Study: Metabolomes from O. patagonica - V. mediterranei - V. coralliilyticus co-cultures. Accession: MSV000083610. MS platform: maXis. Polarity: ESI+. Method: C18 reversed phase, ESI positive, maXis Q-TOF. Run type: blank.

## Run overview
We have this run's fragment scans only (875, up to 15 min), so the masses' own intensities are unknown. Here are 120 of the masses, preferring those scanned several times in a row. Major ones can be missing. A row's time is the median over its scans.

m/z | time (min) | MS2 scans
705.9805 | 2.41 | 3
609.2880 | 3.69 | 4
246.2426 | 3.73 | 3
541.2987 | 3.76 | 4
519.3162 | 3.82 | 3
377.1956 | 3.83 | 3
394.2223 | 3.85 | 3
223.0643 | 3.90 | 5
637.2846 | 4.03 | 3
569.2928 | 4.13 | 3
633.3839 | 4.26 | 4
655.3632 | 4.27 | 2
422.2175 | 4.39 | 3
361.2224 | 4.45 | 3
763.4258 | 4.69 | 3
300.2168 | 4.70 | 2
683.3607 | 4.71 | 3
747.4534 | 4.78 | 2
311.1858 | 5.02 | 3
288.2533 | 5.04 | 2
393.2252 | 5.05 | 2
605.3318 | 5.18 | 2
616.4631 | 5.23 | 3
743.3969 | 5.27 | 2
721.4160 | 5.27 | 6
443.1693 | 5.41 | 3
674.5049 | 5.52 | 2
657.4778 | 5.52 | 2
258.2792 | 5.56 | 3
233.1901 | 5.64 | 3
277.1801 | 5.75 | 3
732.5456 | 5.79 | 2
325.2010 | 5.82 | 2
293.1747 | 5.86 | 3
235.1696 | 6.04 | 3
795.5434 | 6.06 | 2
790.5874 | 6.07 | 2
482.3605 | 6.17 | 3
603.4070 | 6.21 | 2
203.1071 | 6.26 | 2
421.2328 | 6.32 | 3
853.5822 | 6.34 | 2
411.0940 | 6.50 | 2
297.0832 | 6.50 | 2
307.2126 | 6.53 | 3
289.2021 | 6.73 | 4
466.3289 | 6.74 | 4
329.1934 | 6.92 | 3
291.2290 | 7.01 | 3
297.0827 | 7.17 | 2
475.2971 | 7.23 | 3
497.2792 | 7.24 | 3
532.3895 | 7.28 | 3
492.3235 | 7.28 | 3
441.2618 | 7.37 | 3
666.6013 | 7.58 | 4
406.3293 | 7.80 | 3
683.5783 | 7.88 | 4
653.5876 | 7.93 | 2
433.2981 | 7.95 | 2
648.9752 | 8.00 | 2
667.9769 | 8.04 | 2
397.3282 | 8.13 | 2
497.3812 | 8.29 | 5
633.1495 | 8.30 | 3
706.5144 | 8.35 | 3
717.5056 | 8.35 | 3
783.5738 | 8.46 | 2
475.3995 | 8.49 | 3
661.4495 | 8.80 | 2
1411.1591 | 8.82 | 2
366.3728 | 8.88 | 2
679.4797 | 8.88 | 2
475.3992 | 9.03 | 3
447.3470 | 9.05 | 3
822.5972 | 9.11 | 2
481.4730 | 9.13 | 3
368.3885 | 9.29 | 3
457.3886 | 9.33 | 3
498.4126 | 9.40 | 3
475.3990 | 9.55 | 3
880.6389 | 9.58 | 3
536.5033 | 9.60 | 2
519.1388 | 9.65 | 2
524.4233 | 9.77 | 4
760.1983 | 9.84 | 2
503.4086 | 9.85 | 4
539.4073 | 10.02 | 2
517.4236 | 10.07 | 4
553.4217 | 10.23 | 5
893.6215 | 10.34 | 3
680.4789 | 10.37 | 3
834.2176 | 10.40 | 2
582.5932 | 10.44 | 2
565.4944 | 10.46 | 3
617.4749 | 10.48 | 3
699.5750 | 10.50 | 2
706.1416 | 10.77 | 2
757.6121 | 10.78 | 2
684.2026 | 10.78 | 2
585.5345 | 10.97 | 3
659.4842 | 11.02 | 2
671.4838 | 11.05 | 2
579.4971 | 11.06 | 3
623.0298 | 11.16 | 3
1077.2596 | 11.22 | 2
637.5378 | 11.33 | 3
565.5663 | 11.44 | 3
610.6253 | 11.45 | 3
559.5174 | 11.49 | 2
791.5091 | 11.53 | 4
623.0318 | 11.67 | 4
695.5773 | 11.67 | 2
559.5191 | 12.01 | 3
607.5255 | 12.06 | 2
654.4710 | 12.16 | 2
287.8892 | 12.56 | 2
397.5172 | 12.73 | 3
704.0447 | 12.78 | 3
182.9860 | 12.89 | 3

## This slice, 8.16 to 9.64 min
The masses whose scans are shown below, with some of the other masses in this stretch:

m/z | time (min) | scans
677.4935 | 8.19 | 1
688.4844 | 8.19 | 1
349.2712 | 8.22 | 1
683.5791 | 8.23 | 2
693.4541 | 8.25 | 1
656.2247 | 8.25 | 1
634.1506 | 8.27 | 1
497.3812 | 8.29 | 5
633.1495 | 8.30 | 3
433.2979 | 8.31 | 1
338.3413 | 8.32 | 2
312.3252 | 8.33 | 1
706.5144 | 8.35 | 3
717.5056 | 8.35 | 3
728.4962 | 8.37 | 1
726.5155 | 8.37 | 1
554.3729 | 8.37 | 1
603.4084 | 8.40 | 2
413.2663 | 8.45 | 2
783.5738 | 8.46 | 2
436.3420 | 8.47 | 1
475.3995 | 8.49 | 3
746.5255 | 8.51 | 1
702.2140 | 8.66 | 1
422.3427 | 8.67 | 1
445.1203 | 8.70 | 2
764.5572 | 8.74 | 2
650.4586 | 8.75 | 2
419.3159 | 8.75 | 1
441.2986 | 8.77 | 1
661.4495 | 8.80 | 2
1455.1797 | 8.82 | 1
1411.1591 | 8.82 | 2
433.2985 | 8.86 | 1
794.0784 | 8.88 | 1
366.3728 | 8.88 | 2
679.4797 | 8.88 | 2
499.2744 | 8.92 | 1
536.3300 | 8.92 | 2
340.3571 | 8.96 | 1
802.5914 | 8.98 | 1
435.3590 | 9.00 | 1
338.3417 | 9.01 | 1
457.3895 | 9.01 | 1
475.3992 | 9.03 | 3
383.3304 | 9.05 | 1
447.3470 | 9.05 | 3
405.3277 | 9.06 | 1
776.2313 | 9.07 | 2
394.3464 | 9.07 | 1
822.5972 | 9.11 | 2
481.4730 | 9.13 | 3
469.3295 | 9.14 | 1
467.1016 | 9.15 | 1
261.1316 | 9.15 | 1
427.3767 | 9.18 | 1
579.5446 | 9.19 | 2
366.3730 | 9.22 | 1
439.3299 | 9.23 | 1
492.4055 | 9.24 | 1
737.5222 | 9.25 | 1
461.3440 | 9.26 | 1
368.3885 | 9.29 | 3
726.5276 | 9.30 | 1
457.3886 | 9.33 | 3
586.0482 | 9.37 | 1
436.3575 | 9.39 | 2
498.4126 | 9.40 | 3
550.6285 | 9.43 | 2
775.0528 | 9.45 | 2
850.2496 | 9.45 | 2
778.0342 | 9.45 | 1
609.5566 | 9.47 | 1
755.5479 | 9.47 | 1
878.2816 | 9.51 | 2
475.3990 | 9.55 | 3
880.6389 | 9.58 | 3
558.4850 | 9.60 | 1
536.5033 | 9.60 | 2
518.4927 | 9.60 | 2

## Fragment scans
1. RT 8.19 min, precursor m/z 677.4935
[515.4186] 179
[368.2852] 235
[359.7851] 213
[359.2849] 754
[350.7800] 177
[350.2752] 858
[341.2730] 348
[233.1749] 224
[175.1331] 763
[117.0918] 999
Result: No confident match or formula.

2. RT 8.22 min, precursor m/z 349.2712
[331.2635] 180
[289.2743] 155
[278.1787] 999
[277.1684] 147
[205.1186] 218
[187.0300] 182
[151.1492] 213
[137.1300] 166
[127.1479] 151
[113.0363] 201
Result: Small ions: 151.1492 C11H19+, 127.1479 C9H19+.

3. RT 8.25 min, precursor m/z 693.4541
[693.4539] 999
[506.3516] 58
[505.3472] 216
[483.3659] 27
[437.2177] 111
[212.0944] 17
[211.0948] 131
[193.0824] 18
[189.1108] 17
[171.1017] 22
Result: Tentative composition C37H66NaO10+.
Assigned peaks:
  171.1017 = C9H15O3+
  189.1108 = C9H17O4+
  193.0824 = C9H14NaO3+
  211.0948 = C9H16NaO4+
  437.2177 = C21H34NaO8+
  505.3472 = C28H50NaO6+
  693.4539 = C37H66NaO10+ (precursor)

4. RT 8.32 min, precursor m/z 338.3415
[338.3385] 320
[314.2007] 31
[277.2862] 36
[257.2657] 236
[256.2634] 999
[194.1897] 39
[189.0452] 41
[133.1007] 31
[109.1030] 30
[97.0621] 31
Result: Ion C22H44NO+, likely [M+H]+ of C22H43NO; structure open. A better scan would help confirm this. (p = 0.87).
Candidates for C22H43NO [M+H]+, with the chance of each:
  N-cyclohexylhexadecanamide, CCCCCCCCCCCCCCCC(=O)NC1CCCCC1, p=0.31
  something else, p=0.69
Assigned peaks:
  256.2634 = C16H34NO+ (loss of C6H10)
  338.3385 = C22H44NO+ (precursor)

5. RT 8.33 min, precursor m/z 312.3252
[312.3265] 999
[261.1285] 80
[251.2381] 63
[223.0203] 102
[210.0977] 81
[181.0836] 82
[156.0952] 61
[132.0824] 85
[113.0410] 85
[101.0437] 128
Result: Tentative composition C20H42NO+. The call may need more than this one scan.

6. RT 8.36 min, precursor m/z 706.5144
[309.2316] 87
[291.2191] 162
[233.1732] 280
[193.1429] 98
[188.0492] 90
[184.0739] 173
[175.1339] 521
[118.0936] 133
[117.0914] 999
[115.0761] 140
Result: Ranked ion formulas (unconfirmed): C41H73NO6P+, score 0.23.

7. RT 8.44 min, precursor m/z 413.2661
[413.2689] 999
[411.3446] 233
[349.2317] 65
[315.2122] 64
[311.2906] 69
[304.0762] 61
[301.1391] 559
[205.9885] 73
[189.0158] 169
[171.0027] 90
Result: Tentatively Dioctyl Phthalate, CCCCCCCCOC(=O)c1ccccc1C(=O)OCCCCCCCC or a related isomer (C24H38O4, [M+Na]+). (p = 0.54). Class: Benzene and substituted derivatives.
Assigned peaks:
  189.0158 = C8H6NaO4+
  301.1391 = C16H22NaO4+
  413.2689 = C24H38NaO4+ (precursor)

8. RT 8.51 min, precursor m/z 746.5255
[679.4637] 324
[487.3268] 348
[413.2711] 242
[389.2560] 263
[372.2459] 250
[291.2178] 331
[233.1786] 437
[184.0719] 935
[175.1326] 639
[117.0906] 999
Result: No confident match or formula.

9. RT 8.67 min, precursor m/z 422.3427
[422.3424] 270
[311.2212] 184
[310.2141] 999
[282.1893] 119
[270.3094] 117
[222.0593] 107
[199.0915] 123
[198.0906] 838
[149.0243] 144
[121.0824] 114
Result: Tentative composition C29H44NO+.

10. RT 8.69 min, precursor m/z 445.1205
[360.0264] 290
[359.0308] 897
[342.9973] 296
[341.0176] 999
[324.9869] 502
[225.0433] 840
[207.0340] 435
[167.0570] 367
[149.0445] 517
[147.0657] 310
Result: Likely siloxane background ion. (p = 0.95)

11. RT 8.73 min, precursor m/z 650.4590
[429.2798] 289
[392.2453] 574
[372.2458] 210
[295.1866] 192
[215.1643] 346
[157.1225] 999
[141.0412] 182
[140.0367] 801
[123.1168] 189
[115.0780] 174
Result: Small ions: 123.1168 C9H15+.

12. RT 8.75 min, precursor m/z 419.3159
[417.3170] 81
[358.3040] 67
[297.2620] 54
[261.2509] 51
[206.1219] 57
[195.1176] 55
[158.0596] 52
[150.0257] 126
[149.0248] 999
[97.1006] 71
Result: Ion C26H43O4+, likely [M+H]+ of C26H42O4; structure open. (p = 0.79). Class: Benzene and substituted derivatives.
Assigned peaks:
  97.1006 = C7H13+
  149.0248 = C8H5O3+
  195.1176 = C15H15+

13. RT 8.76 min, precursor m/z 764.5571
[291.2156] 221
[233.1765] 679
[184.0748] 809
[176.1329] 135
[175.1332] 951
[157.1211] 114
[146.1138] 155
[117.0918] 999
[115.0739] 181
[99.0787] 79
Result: Lipid: PC O-36:6 (C44H78NO7P, [M+H]+).
Assigned peaks:
  117.0918 = C6H13O2+
  157.1211 = C9H17O2+
  175.1332 = C9H19O3+
  233.1765 = C12H25O4+

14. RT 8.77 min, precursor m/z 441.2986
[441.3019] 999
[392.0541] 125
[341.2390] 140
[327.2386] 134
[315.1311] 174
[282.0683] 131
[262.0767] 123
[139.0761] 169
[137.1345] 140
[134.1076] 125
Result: Appears at about the same time as scan 12, and together they fit one molecule, C26H42O4, as [M+H]+ there and [M+Na]+ here. That would make the ion C26H42NaO4+.

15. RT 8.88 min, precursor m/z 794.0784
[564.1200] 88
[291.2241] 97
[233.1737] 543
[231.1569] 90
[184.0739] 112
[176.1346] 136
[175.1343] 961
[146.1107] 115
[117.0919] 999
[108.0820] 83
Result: Small ions: 117.0919 C6H13O2+, 108.0820 C7H10N+.

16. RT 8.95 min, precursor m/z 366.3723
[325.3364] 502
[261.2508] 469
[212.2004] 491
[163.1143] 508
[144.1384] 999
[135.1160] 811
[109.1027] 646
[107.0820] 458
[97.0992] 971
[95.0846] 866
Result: Tentative composition C24H48NO+. Much of the strong signal is not assigned to this ion.

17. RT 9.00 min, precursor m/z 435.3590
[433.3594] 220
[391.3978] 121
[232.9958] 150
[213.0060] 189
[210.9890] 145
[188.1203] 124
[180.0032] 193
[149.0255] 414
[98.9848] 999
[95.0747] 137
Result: [M+H]+ of C24H51O4P; best candidate, uncertain: Tris(2-ethylhexyl)phosphate, CCCCC(CC)COP(=O)(OCC(CC)CCCC)OCC(CC)CCCC. Much of the strong signal is not assigned to this ion.

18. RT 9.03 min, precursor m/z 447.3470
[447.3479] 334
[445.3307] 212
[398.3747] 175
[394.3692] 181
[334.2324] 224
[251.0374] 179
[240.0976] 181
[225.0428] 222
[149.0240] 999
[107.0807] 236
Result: Tentative composition C28H47O4+. Much of the strong signal is not assigned to this ion.

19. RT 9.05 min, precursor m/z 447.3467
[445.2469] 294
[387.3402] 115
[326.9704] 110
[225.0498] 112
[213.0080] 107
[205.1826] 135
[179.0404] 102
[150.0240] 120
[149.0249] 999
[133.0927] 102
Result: Tentative composition C28H47O4+. Much of the strong signal is not assigned to this ion.

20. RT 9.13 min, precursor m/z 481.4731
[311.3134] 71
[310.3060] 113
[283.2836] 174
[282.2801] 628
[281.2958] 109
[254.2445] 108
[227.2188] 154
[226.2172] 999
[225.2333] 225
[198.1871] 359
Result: Ranked ion formulas (unconfirmed): C30H61N2O2+, score 0.63. The first would be C30H60N2O2 as [M+H]+. Assuming C30H61N2O2+: peaks explained: 282.2801 C18H36NO+, 281.2958 C18H37N2+, 226.2172 C14H28NO+, 225.2333 C14H29N2+, 198.1871 C12H24NO+.

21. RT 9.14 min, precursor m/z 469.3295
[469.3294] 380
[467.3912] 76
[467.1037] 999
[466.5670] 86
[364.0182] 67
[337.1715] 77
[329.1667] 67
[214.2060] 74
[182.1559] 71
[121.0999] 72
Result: Tentative composition C28H46NaO4+. This ion alone may not settle the call.

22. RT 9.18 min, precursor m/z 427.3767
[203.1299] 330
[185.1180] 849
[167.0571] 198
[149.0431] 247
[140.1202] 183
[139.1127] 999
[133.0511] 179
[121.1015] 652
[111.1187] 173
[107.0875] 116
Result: Ion C26H51O4+, likely [M+H]+ of C26H50O4; structure open. (p = 0.78). Class: Fatty Acyls.
Candidates for C26H50O4 [M+H]+, with the chance of each:
  Dioctyl sebacate, CCCCCCCCOC(=O)CCCCCCCCC(=O)OCCCCCCCC, p=0.09
  10-hexadecoxy-10-oxodecanoic acid, CCCCCCCCCCCCCCCCOC(=O)CCCCCCCCC(=O)O, p=0.05
  10-hexadecan-8-yloxy-10-oxodecanoic acid, CCCCCCCCC(CCCCCCC)OC(=O)CCCCCCCCC(=O)O, p=0.03
  something else, p=0.83
Assigned peaks:
  121.1015 = C9H13+
  139.1127 = C9H15O+
  185.1180 = C10H17O3+

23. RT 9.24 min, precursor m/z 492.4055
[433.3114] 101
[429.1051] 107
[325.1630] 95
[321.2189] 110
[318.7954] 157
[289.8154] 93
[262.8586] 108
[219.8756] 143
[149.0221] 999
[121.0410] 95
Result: Tentative composition C30H54NO4+. (p = 0.57). Class: Benzene and substituted derivatives.
Candidates for C30H50O4 [M+NH4]+, with the chance of each:
  Diundecyl phthalate, CCCCCCCCCCCOC(=O)c1ccccc1C(=O)OCCCCCCCCCCC, p=0.21
  something else, p=0.79
Assigned peaks:
  149.0221 = C8H5O3+

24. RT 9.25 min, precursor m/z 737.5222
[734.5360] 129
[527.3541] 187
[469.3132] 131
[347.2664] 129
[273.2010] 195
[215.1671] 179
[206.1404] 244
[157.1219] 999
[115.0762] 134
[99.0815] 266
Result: Small ions: 115.0762 C6H11O2+, 99.0815 C6H11O+.

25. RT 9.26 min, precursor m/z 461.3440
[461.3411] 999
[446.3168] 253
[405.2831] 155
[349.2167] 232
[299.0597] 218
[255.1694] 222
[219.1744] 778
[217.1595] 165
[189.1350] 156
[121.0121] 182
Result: Losses from the precursor: C4H8 to 405.2831.

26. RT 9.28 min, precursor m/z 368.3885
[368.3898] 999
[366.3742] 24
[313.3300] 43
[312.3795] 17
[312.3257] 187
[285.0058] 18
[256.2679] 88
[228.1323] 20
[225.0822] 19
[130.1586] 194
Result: Tentative composition C24H50NO+. A better scan would help confirm this. (p = 0.81).
Assigned peaks:
  130.1586 = C8H20N+
  312.3257 = C20H42NO+ (loss of C4H8)
  368.3898 = C24H50NO+ (precursor)

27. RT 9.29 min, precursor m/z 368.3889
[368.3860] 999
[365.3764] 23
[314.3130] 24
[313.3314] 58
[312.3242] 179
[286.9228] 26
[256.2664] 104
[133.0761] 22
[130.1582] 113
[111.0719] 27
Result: Tentative composition C24H50NO+.

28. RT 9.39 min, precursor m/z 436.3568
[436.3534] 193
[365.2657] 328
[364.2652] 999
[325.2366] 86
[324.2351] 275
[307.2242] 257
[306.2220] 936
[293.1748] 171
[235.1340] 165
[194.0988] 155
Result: Not annotated.

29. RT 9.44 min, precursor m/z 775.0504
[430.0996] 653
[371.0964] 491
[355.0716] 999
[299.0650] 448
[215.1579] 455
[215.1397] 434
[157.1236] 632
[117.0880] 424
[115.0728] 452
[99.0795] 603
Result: Small ions: 157.1236 C9H17O2+.

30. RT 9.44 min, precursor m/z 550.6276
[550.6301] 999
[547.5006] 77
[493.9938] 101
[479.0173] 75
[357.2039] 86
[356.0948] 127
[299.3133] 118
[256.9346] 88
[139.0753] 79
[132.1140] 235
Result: Tentative composition C38H80N+.

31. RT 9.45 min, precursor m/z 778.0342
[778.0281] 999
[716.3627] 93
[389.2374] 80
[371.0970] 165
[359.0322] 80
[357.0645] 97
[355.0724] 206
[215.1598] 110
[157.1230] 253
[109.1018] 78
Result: Small ions: 109.1018 C8H13+.

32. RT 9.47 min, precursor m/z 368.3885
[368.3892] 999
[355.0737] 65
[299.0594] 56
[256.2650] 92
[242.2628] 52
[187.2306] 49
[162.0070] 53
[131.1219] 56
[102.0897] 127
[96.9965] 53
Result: Tentative composition C24H50NO+.

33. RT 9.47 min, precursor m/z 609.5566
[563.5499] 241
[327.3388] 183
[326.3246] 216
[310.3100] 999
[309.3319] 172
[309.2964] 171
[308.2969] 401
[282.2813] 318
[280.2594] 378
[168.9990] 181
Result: Tentative composition C37H73N2O4+.

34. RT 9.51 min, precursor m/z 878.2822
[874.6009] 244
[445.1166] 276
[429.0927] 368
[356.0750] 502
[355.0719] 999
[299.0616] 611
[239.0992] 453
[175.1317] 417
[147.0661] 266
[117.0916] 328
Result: No annotation.

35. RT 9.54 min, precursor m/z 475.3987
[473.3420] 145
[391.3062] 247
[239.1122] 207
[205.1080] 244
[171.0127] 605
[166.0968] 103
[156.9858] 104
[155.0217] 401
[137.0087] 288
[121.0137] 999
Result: No annotation.

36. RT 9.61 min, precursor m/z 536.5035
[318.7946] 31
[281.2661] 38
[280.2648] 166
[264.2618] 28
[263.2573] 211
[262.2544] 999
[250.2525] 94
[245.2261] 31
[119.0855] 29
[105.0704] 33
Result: A weak lead: Cer 34:2;O2, C34H65NO3, [M+H]+. (p = 0.54).
Assigned peaks:
  250.2525 = C17H32N+
  262.2544 = C18H32N+
  280.2648 = C18H34NO+

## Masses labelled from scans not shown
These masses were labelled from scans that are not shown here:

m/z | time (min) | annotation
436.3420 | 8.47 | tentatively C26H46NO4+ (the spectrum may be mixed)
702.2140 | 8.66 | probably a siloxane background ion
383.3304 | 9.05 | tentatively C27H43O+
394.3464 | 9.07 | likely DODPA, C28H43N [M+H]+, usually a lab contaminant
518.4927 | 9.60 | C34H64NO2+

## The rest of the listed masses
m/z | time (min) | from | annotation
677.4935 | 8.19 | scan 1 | not assigned
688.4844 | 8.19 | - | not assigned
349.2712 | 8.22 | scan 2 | not assigned
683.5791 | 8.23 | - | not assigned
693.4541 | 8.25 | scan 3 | tentatively C37H66NaO10+
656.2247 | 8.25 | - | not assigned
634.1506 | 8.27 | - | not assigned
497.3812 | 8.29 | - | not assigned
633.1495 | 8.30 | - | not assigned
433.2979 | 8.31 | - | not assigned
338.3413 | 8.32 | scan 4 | probably C22H43NO [M+H]+
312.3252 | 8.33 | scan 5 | tentatively C20H42NO+
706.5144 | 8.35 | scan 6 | not assigned
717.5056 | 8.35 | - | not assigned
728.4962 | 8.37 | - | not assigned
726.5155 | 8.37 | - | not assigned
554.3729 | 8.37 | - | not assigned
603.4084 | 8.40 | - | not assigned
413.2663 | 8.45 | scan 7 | tentatively Dioctyl Phthalate or an isomer, C24H38O4 [M+Na]+, usually a lab contaminant
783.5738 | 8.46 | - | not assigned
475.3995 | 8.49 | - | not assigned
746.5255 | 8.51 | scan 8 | not assigned
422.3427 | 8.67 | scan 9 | tentatively C29H44NO+
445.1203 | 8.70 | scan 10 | probably a siloxane background ion
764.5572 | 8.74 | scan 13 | PC O-36:6, C44H78NO7P [M+H]+
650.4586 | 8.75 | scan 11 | not assigned
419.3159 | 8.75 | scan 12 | probably C26H42O4 [M+H]+
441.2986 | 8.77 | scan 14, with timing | probably [M+Na]+ of the molecule that gives 419.3159 (C26H42O4)
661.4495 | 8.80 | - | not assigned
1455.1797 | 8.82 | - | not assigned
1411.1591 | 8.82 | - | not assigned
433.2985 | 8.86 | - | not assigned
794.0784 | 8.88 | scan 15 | not assigned
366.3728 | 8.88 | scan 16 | tentatively C24H48NO+ (the spectrum may be mixed)
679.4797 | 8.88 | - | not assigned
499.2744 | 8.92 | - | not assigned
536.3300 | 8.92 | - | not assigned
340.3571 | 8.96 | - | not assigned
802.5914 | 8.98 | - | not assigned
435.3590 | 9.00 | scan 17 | tentatively Tris(2-ethylhexyl)phosphate, C24H51O4P [M+H]+ (the spectrum may be mixed), usually a lab contaminant
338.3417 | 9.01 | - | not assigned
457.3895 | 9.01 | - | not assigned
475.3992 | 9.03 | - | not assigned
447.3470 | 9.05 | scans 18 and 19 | tentatively C28H47O4+ (the spectrum may be mixed)
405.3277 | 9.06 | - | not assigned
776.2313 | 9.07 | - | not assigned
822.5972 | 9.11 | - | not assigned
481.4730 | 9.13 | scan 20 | not assigned
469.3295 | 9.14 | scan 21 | tentatively C28H46NaO4+
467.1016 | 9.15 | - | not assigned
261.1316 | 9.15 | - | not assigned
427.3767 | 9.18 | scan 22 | probably C26H50O4 [M+H]+
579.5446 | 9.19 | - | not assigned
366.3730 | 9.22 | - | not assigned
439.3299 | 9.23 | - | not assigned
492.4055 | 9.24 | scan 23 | tentatively C30H54NO4+
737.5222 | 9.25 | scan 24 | not assigned
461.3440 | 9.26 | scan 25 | not assigned
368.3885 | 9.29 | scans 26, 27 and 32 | tentatively C24H50NO+
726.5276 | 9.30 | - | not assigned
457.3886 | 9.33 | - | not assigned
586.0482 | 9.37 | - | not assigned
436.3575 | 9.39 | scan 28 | not assigned
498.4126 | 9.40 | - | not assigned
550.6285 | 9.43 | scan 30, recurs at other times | tentatively C38H80N+ (perhaps background, or a peak's tail)
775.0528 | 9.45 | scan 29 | not assigned
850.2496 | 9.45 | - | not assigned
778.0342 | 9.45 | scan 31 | not assigned
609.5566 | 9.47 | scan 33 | tentatively C37H73N2O4+
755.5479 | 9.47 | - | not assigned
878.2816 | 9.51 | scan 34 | not assigned
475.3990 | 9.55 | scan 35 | not assigned
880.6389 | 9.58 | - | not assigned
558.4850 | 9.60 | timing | probably [M+Na]+ of the molecule that gives 536.5033 (tentatively Cer 34:2;O2)
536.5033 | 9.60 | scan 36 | tentatively Cer 34:2;O2, C34H65NO3 [M+H]+

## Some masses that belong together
- At 8.75 min, 2 masses probably come from one molecule, C26H42O4: 419.3159 [M+H]+ and 441.2986 [M+Na]+.
- At 9.60 min, 2 masses probably come from one molecule, tentatively Cer 34:2;O2 (C34H65NO3): 536.5033 [M+H]+ and 558.4850 [M+Na]+.